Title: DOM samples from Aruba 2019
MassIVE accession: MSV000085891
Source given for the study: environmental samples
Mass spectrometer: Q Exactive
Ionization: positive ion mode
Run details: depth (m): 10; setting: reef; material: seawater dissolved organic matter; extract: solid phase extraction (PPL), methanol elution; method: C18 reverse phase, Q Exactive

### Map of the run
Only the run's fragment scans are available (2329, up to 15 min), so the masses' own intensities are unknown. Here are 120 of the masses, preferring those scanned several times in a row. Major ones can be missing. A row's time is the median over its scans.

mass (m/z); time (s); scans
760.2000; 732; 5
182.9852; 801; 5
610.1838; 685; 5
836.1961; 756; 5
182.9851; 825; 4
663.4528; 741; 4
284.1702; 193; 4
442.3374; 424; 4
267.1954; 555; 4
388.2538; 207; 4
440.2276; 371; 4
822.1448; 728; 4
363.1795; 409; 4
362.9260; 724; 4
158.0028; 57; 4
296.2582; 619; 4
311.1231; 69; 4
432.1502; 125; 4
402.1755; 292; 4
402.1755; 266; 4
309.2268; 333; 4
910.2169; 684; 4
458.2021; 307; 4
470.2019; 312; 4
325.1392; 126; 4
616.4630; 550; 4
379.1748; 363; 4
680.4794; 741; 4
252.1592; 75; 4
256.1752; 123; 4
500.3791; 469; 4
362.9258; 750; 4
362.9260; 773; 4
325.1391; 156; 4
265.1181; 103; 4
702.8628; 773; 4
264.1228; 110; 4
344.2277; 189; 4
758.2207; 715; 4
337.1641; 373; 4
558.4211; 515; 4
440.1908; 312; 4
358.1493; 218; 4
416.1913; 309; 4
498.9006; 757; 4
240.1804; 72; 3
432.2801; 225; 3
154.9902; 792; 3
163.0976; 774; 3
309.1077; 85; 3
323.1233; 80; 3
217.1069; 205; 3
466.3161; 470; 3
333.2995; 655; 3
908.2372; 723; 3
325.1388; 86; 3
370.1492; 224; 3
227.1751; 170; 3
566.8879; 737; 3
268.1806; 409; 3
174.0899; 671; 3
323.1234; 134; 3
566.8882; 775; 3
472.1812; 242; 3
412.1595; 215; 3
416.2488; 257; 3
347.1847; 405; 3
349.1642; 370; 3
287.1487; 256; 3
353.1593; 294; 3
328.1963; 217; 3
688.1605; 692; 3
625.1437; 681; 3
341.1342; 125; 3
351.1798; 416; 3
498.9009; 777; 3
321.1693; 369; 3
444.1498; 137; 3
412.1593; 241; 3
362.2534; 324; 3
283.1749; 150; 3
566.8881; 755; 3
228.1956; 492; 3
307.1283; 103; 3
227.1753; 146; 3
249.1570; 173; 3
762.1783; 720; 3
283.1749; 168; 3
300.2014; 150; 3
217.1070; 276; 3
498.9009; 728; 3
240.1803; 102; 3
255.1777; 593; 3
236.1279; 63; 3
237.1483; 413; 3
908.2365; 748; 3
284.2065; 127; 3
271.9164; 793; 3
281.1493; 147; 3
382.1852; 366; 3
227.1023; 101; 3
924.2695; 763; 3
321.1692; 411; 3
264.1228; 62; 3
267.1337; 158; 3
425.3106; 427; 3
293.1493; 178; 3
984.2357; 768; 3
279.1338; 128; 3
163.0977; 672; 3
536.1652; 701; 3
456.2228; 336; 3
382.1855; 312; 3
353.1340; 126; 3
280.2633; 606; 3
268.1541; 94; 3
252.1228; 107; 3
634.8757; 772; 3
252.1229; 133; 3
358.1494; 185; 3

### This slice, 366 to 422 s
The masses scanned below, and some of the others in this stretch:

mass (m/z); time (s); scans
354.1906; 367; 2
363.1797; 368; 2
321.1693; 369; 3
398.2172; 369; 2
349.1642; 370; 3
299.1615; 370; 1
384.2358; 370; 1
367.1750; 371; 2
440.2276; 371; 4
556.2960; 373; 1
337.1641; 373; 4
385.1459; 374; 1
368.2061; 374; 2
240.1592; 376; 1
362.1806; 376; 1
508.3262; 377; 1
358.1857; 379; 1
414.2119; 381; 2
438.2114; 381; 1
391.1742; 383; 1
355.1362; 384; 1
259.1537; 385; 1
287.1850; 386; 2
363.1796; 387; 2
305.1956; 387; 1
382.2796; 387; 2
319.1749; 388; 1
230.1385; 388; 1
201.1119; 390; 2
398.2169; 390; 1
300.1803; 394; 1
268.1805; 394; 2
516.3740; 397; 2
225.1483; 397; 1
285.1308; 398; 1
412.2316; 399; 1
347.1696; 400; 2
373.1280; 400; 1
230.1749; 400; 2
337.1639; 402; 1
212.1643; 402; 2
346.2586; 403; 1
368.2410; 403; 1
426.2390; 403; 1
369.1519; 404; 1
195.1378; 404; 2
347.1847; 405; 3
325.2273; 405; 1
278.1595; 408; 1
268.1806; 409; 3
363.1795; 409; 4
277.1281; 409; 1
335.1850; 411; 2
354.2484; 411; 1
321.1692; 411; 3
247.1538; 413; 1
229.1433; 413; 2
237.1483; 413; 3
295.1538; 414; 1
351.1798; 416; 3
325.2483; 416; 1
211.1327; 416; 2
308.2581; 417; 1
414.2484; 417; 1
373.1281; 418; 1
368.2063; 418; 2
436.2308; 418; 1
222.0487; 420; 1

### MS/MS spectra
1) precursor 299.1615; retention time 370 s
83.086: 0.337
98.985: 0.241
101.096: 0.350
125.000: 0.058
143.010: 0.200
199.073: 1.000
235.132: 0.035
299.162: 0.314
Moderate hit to Bis(2-butoxyethyl) hydrogen phosphate, CCCCOCCOP(=O)(O)OCCOCCCC; C12H27O6P as [M+H]+. The formula is firmer than the structure.
Assigned peaks:
299.162 precursor
199.073 C6H16O5P+
143.010 C2H8O5P+
101.096 C6H13O+
98.985 H4O4P+
83.086 C6H11+

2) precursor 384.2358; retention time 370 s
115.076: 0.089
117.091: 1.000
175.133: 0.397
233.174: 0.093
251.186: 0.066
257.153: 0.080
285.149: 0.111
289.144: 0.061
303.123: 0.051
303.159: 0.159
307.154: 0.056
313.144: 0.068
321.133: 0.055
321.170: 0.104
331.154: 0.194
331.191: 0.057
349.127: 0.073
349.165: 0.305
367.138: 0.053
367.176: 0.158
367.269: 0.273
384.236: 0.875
Ion C18H35NNaO6+, likely [M+Na]+ of C18H35NO6; structure open. This ion alone may not settle the call. (p = 0.92).
Assigned peaks:
384.236 precursor
257.153 C17H21O2+
251.186 C12H27O5+
233.174 C12H25O4+
175.133 C9H19O3+
117.091 C6H13O2+
115.076 C6H11O2+

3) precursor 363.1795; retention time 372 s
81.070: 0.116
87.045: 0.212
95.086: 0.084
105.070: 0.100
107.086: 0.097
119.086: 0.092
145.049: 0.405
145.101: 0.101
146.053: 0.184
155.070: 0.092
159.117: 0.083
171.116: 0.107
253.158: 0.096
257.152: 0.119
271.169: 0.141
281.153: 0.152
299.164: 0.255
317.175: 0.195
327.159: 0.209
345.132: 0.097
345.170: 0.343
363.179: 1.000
Ion formula C20H27O6+; adduct and structure open. (p = 1.00).
Assigned peaks:
363.179 precursor
345.170 C20H25O5+ (loss of H2O)
327.159 C20H23O4+ (loss of 2 H2O)
317.175 C19H25O4+ (loss of CH2O2)
299.164 C19H23O3+ (loss of CH2O2 + H2O)
281.153 C19H21O2+
271.169 C18H23O2+ (loss of C2H4O4)
253.158 C18H21O+
171.116 C13H15+
159.117 C12H15+
155.070 C8H11O3+
145.101 C11H13+
145.049 C6H9O4+
119.086 C9H11+
107.086 C8H11+
105.070 C8H9+
95.086 C7H11+
87.045 C4H7O2+
81.070 C6H9+

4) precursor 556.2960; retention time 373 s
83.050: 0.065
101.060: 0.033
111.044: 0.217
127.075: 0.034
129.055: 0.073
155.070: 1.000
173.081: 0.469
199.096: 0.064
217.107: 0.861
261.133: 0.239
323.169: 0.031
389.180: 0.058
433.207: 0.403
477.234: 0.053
Ion C24H46NO13+, likely [M+NH4]+ of C24H42O13; structure open. (p = 0.97).
Candidates for C24H42O13 [M+NH4]+, with the chance of each:
O=C(CCCCC(=O)OCCOCCOC(=O)CCCCC(=O)OCCOCCO)OCCOCCO (in silico), p=18%
something else, p=82%
Assigned peaks:
477.234 C22H37O11+
261.133 C12H21O6+
217.107 C10H17O5+
199.096 C10H15O4+
173.081 C8H13O4+
155.070 C8H11O3+
129.055 C6H9O3+
111.044 C6H7O2+
83.050 C5H7O+

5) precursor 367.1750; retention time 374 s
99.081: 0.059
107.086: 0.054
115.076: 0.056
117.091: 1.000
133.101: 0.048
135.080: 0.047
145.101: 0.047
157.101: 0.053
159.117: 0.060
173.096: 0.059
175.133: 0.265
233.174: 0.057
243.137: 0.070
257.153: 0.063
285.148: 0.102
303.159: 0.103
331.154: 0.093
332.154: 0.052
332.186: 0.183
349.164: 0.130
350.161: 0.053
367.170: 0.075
Ion formula C19H27O7+; adduct and structure open. (p = 1.00).
Assigned peaks:
331.154 C19H23O5+ (loss of 2 H2O)
303.159 C18H23O4+ (loss of CH2O2 + H2O)
285.148 C18H21O3+
257.153 C17H21O2+
175.133 C9H19O3+
173.096 C12H13O+
159.117 C12H15+
157.101 C12H13+
145.101 C11H13+
135.080 C9H11O+
133.101 C10H13+
117.091 C6H13O2+
115.076 C6H11O2+
107.086 C8H11+
99.081 C6H11O+

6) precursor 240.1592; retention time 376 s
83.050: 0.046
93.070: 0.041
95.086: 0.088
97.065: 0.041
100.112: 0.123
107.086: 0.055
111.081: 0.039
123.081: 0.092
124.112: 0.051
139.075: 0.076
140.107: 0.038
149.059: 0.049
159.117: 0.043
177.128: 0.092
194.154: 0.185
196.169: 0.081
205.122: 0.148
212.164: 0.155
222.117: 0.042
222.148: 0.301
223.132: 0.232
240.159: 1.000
Ion formula C13H22NO3+; adduct and structure open. (p = 1.00).
Assigned peaks:
240.159 precursor
222.148 C13H20NO2+ (loss of H2O)
212.164 C12H22NO2+ (loss of CO)
205.122 C13H17O2+ (loss of H2O + NH3)
196.169 C12H22NO+ (loss of CO2)
194.154 C12H20NO+ (loss of CH2O2)
177.128 C12H17O+ (loss of CH5NO2)
159.117 C12H15+
140.107 C8H14NO+
139.075 C8H11O2+
124.112 C8H14N+
123.081 C8H11O+
111.081 C7H11O+
107.086 C8H11+
100.112 C6H14N+
97.065 C6H9O+
95.086 C7H11+
93.070 C7H9+
83.050 C5H7O+

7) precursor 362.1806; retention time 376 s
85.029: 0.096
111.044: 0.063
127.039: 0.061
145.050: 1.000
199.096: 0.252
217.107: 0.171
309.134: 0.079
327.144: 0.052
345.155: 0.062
Ion C16H28NO8+, likely [M+NH4]+ of C16H24O8; structure open. (p = 0.99).
Assigned peaks:
345.155 C16H25O8+ (loss of NH3)
327.144 C16H23O7+ (loss of H2O + NH3)
309.134 C16H21O6+ (loss of 2 H2O + NH3)
217.107 C10H17O5+
199.096 C10H15O4+
145.050 C6H9O4+
127.039 C6H7O3+
111.044 C6H7O2+
85.029 C4H5O2+

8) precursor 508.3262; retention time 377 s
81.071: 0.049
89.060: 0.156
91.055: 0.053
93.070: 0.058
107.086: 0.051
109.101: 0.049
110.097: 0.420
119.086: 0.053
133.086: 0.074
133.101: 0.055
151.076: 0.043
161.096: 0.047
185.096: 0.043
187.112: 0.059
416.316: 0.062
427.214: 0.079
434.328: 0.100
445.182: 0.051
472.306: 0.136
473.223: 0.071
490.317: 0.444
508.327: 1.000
Ion formula C28H46NO7+; adduct and structure open. (p = 1.00).
Assigned peaks:
508.327 precursor
490.317 C28H44NO6+ (loss of H2O)
472.306 C28H42NO5+ (loss of 2 H2O)
434.328 C26H44NO4+ (loss of C2H2O3)
416.316 C26H42NO3+ (loss of C2H4O4)
187.112 C13H15O+
185.096 C13H13O+
161.096 C11H13O+
151.076 C9H11O2+
133.101 C10H13+
119.086 C9H11+
110.097 C7H12N+
109.101 C8H13+
107.086 C8H11+
93.070 C7H9+
91.055 C7H7+
81.071 C6H9+

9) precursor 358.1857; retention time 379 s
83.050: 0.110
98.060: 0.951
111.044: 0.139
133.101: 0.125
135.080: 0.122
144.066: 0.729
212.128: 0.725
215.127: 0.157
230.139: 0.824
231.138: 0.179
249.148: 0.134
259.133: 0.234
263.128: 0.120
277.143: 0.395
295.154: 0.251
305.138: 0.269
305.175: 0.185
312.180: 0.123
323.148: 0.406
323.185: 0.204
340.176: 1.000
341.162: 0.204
Ion formula C17H28NO7+; adduct and structure open. (p = 0.99).
Assigned peaks:
340.176 C17H26NO6+ (loss of H2O)
323.148 C17H23O6+ (loss of H2O + NH3)
312.180 C16H26NO5+ (loss of CH2O2)
305.138 C17H21O5+ (loss of 2 H2O + NH3)
295.154 C16H23O5+ (loss of CH5NO2)
277.143 C16H21O4+
263.128 C15H19O4+
259.133 C16H19O3+
249.148 C15H21O3+
231.138 C15H19O2+
230.139 C11H20NO4+
212.128 C11H18NO3+
144.066 C6H10NO3+
135.080 C9H11O+
133.101 C10H13+
111.044 C6H7O2+
98.060 C5H8NO+
83.050 C5H7O+

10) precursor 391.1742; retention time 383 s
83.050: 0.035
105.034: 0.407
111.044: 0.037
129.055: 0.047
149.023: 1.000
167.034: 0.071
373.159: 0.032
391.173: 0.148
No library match. Candidate ion formulas, none certain: C21H27O7+, score 0.77. If right, neutral C21H26O7, [M+H]+. Under C21H27O7+: fragment formulas: 167.034 C8H7O4+, 149.023 C8H5O3+, 129.055 C6H9O3+, 105.034 C7H5O+.

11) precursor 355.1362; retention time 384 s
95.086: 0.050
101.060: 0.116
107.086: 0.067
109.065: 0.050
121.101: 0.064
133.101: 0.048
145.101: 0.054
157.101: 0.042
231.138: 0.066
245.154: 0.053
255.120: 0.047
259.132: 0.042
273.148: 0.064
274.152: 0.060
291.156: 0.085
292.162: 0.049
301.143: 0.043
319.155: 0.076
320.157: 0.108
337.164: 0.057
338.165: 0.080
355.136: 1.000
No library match. Formula: undetermined. Fragments with one fitting formula: 157.101 C12H13+, 145.101 C11H13+, 133.101 C10H13+, 121.101 C9H13+, 109.065 C7H9O+, 107.086 C8H11+, 101.060 C5H9O2+, 95.086 C7H11+.

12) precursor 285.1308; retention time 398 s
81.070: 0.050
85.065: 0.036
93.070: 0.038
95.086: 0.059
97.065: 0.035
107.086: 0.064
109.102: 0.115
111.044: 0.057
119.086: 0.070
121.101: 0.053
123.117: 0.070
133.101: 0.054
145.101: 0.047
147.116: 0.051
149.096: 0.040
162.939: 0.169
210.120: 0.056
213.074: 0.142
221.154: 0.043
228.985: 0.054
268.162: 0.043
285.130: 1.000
Ion C12H22NaO6+, likely [M+Na]+ of C12H22O6; structure open. This ion alone may not settle the call. (p = 0.75).
Assigned peaks:
285.130 precursor
213.074 C8H14NaO5+ (loss of C4H8O)
149.096 C10H13O+
147.116 C11H15+
145.101 C11H13+
133.101 C10H13+
123.117 C9H15+
121.101 C9H13+
119.086 C9H11+
111.044 C6H7O2+
109.102 C8H13+
107.086 C8H11+
97.065 C6H9O+
95.086 C7H11+
93.070 C7H9+
85.065 C5H9O+
81.070 C6H9+

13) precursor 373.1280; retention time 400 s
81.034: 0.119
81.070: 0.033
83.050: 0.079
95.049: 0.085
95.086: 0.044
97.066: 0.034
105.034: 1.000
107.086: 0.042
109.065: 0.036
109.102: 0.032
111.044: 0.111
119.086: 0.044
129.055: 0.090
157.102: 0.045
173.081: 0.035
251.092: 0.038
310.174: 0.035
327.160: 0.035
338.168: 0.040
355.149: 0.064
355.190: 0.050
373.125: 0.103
Ion C20H21O7+, likely [M+H]+ of C20H20O7; structure open. (p = 0.74).
Assigned peaks:
373.125 precursor
157.102 C12H13+
129.055 C6H9O3+
119.086 C9H11+
111.044 C6H7O2+
107.086 C8H11+
105.034 C7H5O+
95.086 C7H11+
95.049 C6H7O+
83.050 C5H7O+
81.034 C5H5O+

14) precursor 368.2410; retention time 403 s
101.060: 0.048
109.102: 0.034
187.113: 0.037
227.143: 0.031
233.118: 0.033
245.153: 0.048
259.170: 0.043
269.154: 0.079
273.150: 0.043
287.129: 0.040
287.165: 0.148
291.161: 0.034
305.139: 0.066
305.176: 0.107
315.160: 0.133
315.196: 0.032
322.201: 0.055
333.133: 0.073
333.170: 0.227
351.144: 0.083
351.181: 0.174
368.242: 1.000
Ion formula C18H35NNaO5+; adduct and structure open. This ion alone may not settle the call.

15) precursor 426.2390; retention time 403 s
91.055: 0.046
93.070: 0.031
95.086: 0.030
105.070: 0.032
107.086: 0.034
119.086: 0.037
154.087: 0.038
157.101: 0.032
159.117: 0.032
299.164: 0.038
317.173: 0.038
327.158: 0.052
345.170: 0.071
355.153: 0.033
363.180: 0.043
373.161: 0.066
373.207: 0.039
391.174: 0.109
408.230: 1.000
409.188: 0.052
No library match. Candidate ion formulas, none certain: C24H32N3O4+, score 0.69. If right, neutral C24H31N3O4, [M+H]+. Under C24H32N3O4+: fragments: 408.230 C24H30N3O3+, 91.055 C7H7+. Precursor loses H2O to 408.230.

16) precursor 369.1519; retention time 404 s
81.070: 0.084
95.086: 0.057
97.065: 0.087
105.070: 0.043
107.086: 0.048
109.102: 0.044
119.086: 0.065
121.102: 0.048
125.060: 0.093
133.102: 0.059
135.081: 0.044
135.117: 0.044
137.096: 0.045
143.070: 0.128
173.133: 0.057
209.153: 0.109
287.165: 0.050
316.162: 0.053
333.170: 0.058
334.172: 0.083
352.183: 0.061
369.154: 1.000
Ion formula probably C16H26NaO8+. This ion alone may not settle the call. (p = 0.74).
Assigned peaks:
369.154 precursor
209.153 C13H21O2+
173.133 C13H17+
143.070 C7H11O3+
137.096 C9H13O+
135.117 C10H15+
135.081 C9H11O+
133.102 C10H13+
125.060 C7H9O2+
121.102 C9H13+
119.086 C9H11+
109.102 C8H13+
107.086 C8H11+
105.070 C8H9+
97.065 C6H9O+
95.086 C7H11+
81.070 C6H9+

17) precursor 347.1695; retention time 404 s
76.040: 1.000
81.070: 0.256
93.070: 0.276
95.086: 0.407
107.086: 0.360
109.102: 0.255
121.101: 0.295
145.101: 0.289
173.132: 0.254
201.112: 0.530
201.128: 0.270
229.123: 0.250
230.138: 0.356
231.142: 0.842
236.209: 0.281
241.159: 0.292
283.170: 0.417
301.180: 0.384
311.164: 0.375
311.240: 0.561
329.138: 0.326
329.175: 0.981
Ion C16H27O8+, likely [M+H]+ of C16H26O8; structure open. This scan alone may not settle the call. (p = 0.86).
Candidates for C16H26O8 [M+H]+, with the chance of each:
6-[4-(5-carboxypentanoyloxy)butoxy]-6-oxohexanoic acid, O=C(O)CCCCC(=O)OCCCCOC(=O)CCCCC(=O)O, p=42%
6-[3-(5-carboxypentanoyloxy)butoxy]-6-oxohexanoic acid, CC(CCOC(=O)CCCCC(=O)O)OC(=O)CCCCC(=O)O, p=13%
CC(COC(=O)CCCCC(=O)O)COC(=O)CCCCC(=O)O, p=5%
something else, p=40%
Assigned peaks:
229.123 C15H17O2+
201.128 C14H17O+
201.112 C10H17O4+
173.132 C13H17+
145.101 C11H13+
121.101 C9H13+
109.102 C8H13+
107.086 C8H11+
95.086 C7H11+
93.070 C7H9+
81.070 C6H9+

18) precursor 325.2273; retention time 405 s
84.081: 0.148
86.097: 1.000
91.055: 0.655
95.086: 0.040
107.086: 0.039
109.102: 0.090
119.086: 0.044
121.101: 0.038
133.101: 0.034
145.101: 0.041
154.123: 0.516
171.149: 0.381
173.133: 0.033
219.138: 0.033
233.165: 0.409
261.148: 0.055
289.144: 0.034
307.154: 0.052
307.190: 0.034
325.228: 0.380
Tentatively Denatonium, CC[N+](CC)(CC(=O)Nc1c(C)cccc1C)Cc1ccccc1 (C21H29N2O, [M]+). (p = 0.67).
Candidates for C21H29N2O [M]+, with the chance of each:
Denatonium, CC[N+](CC)(CC(=O)Nc1c(C)cccc1C)Cc1ccccc1, p=67%
something else, p=33%
Assigned peaks:
325.228 precursor
233.165 C14H21N2O+ (loss of C7H8)
171.149 C9H19N2O+
154.123 C9H16NO+
145.101 C11H13+
119.086 C9H11+
109.102 C8H13+
95.086 C7H11+
91.055 C7H7+
86.097 C5H12N+
84.081 C5H10N+

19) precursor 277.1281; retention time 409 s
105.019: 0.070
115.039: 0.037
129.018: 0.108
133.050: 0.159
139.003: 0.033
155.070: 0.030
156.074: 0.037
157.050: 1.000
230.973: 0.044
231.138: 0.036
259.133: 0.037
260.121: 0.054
Tentatively Triethyl citrate, CCOC(=O)CC(O)(CC(=O)OCC)C(=O)OCC (C12H20O7, [M+H]+). (p = 0.61).
Candidates for C12H20O7 [M+H]+, with the chance of each:
Triethyl citrate, CCOC(=O)CC(O)(CC(=O)OCC)C(=O)OCC, p=61%
something else, p=39%
Assigned peaks:
157.050 C7H9O4+
133.050 C5H9O4+
129.018 C5H5O4+
105.019 C3H5O4+

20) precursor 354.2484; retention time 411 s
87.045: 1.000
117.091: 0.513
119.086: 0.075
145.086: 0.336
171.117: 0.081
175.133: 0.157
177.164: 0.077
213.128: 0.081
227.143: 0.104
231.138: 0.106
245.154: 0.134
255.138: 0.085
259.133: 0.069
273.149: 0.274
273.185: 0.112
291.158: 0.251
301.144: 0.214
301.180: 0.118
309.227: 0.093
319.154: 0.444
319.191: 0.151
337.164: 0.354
Ion C16H36NO7+, likely [M+NH4]+ of C16H32O7; structure open. Much of the strong signal is not assigned to this ion.

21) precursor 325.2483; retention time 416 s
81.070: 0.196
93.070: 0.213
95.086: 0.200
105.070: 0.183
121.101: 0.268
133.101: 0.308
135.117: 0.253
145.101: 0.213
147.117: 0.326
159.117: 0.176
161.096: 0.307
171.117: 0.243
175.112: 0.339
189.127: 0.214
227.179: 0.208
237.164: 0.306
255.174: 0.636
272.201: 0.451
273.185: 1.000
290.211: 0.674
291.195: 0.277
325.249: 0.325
Ion C18H33N2O3+, likely [M+H]+ of C18H32N2O3; structure open. This scan alone may not settle the call. (p = 0.81).
Assigned peaks:
325.249 precursor
290.211 C18H28NO2+ (loss of H2O + NH3)
272.201 C18H26NO+ (loss of 2 H2O + NH3)
227.179 C17H23+
175.112 C12H15O+
171.117 C13H15+
161.096 C11H13O+
159.117 C12H15+
147.117 C11H15+
145.101 C11H13+
135.117 C10H15+
133.101 C10H13+
121.101 C9H13+
105.070 C8H9+
95.086 C7H11+
93.070 C7H9+
81.070 C6H9+

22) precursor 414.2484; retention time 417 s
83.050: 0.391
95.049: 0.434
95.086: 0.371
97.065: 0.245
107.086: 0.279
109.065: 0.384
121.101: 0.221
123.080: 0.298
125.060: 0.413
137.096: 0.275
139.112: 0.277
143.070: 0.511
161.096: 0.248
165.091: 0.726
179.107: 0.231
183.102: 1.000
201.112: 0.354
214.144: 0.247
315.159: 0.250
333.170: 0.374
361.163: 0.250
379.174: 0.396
Ion C21H36NO7+, likely [M+H]+ of C21H35NO7; structure open. (p = 0.88).
Assigned peaks:
333.170 C19H25O5+
315.159 C19H23O4+
214.144 C11H20NO3+
201.112 C10H17O4+
183.102 C10H15O3+
179.107 C11H15O2+
165.091 C10H13O2+
161.096 C11H13O+
143.070 C7H11O3+
139.112 C9H15O+
137.096 C9H13O+
125.060 C7H9O2+
123.080 C8H11O+
121.101 C9H13+
109.065 C7H9O+
107.086 C8H11+
97.065 C6H9O+
95.086 C7H11+
95.049 C6H7O+
83.050 C5H7O+

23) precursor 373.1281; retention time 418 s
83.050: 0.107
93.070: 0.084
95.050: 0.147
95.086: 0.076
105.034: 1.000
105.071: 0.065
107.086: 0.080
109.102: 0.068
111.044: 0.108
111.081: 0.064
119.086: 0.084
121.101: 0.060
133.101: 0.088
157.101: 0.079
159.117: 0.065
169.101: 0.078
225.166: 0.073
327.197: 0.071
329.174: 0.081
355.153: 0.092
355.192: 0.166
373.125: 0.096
Ion C20H21O7+, likely [M+H]+ of C20H20O7; structure open. (p = 0.73).
Assigned peaks:
373.125 precursor
169.101 C13H13+
159.117 C12H15+
157.101 C12H13+
133.101 C10H13+
121.101 C9H13+
119.086 C9H11+
111.081 C7H11O+
111.044 C6H7O2+
109.102 C8H13+
107.086 C8H11+
105.071 C8H9+
105.034 C7H5O+
95.086 C7H11+
95.050 C6H7O+
93.070 C7H9+
83.050 C5H7O+

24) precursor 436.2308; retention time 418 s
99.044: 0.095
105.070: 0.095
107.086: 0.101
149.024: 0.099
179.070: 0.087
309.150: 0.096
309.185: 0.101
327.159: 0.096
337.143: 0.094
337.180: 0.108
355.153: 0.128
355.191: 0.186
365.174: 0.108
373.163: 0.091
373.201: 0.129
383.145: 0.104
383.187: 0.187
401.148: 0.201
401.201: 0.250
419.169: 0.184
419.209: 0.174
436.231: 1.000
Elutes with scan 22, and together they fit one molecule, C21H35NO7, as [M+H]+ there and [M+Na]+ here. From this scan alone: Ion C23H34NO7+, likely [M+NH4]+ of C23H30O7; structure open. This scan alone may not settle the call. (p = 0.80).
Assigned peaks:
436.231 precursor
383.187 C23H27O5+ (loss of 2 H2O + NH3)
373.201 C22H29O5+ (loss of CH5NO2)
355.191 C22H27O4+
337.180 C22H25O3+
337.143 C21H21O4+
327.159 C20H23O4+
309.185 C21H25O2+
309.150 C20H21O3+
179.070 C10H11O3+
149.024 C8H5O3+
107.086 C8H11+
105.070 C8H9+
99.044 C5H7O2+

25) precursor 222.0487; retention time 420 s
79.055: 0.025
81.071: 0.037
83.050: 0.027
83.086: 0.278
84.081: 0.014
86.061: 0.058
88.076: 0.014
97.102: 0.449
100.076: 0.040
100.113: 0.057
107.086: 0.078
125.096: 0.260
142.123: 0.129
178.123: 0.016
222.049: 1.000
Tentatively 8-bromooctanamide, NC(=O)CCCCCCCBr (C8H16BrNO, [M+H]+). (p = 0.51).
Candidates for C8H16BrNO [M+H]+, with the chance of each:
8-bromooctanamide, NC(=O)CCCCCCCBr, p=51%
something else, p=49%
Assigned peaks:
222.049 precursor
142.123 C8H16NO+ (loss of HBr)
107.086 C8H11+
100.113 C6H14N+
100.076 C5H10NO+
97.102 C7H13+
86.061 C4H8NO+
83.086 C6H11+
83.050 C5H7O+
81.071 C6H9+
79.055 C6H7+

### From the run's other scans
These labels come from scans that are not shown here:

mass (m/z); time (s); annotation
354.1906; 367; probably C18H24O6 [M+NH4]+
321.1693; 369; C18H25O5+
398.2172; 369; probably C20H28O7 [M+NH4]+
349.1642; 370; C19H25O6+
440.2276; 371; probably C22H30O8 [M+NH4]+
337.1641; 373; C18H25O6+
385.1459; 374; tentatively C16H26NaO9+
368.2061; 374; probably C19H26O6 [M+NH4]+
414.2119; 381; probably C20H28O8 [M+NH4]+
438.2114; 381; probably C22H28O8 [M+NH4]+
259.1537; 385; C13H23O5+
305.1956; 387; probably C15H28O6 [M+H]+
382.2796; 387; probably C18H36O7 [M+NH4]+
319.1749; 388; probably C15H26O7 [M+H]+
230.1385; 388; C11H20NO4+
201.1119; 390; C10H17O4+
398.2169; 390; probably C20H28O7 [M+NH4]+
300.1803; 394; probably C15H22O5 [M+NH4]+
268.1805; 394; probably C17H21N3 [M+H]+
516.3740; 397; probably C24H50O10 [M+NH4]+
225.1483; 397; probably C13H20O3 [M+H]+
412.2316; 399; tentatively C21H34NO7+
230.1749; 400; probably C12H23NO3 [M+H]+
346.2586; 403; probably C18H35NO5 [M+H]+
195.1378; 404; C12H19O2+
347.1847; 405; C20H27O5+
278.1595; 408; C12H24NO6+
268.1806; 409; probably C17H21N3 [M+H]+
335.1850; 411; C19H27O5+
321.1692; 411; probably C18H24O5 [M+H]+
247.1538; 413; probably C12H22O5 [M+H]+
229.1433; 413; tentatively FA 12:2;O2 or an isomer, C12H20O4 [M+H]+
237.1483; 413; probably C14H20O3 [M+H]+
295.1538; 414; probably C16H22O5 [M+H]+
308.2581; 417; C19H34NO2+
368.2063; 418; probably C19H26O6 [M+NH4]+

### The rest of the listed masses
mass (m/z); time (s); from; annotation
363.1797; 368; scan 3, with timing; probably [M+H-H2O]+ of the molecule that gives 398.2172 (C20H28O7)
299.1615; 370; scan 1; tentatively Bis(2-butoxyethyl) hydrogen phosphate or an isomer, C12H27O6P [M+H]+, usually a lab contaminant
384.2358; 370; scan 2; probably C18H35NO6 [M+Na]+
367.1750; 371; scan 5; C19H27O7+
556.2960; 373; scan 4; probably C24H42O13 [M+NH4]+
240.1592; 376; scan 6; C13H22NO3+
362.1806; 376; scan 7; probably C16H24O8 [M+NH4]+
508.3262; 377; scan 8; C28H46NO7+
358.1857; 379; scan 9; C17H28NO7+
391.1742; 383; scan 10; unknown
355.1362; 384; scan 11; unknown
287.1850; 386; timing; probably [M+H-H2O]+ of the molecule that gives 305.1956 (C15H28O6)
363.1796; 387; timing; probably [M+H-H2O]+ of the molecule that gives 398.2169 (C20H28O7)
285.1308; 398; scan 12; probably C12H22O6 [M+Na]+
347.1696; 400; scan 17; probably C16H26O8 [M+H]+
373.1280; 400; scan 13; probably C20H20O7 [M+H]+
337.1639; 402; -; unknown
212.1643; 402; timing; probably [M+H-H2O]+ of the molecule that gives 230.1749 (C12H23NO3)
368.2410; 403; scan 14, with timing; probably [M+Na]+ of the molecule that gives 346.2586 (C18H35NO5)
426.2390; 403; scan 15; unknown
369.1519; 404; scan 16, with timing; probably [M+Na]+ of the molecule that gives 347.1696 (C16H26O8)
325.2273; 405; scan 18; tentatively Denatonium, C21H29N2O [M]+, usually a lab contaminant
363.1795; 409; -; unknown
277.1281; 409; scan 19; tentatively Triethyl citrate, C12H20O7 [M+H]+, usually a lab contaminant
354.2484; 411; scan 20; probably C16H32O7 [M+NH4]+ (the spectrum may be mixed)
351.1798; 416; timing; probably [M+H]+ of the molecule that gives 368.2063 (C19H26O6)
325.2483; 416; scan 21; probably C18H32N2O3 [M+H]+
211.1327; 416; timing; probably [M+H-H2O]+ of the molecule that gives 229.1433 (tentatively FA 12:2;O2 or an isomer)
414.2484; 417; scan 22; probably C21H35NO7 [M+H]+
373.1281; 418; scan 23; probably C20H20O7 [M+H]+
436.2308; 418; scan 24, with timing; probably C23H30O7 [M+NH4]+, though it may just be [M+Na]+ of the molecule that gives 414.2484 (C21H35NO7)
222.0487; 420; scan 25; tentatively 8-bromooctanamide, C8H16BrNO [M+H]+

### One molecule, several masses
- At 369 s, 2 masses probably come from one molecule, C20H28O7: 398.2172 [M+NH4]+ and 363.1797 [M+H-H2O]+.
- At 387 s, 2 masses probably come from one molecule, C15H28O6: 305.1956 [M+H]+ and 287.1850 [M+H-H2O]+.
- At 390 s, 2 masses probably come from one molecule, C20H28O7: 398.2169 [M+NH4]+ and 363.1796 [M+H-H2O]+.
- At 400 s, 2 masses probably come from one molecule, C16H26O8: 347.1696 [M+H]+ and 369.1519 [M+Na]+.
- At 400 s, 2 masses probably come from one molecule, C12H23NO3: 230.1749 [M+H]+ and 212.1643 [M+H-H2O]+.
- At 403 s, 2 masses probably come from one molecule, C18H35NO5: 346.2586 [M+H]+ and 368.2410 [M+Na]+.
- At 413 s, 2 masses probably come from one molecule, tentatively FA 12:2;O2 or an isomer (C12H20O4): 229.1433 [M+H]+ and 211.1327 [M+H-H2O]+.
- At 418 s, 2 masses probably come from one molecule, C19H26O6: 368.2063 [M+NH4]+ and 351.1798 [M+H]+.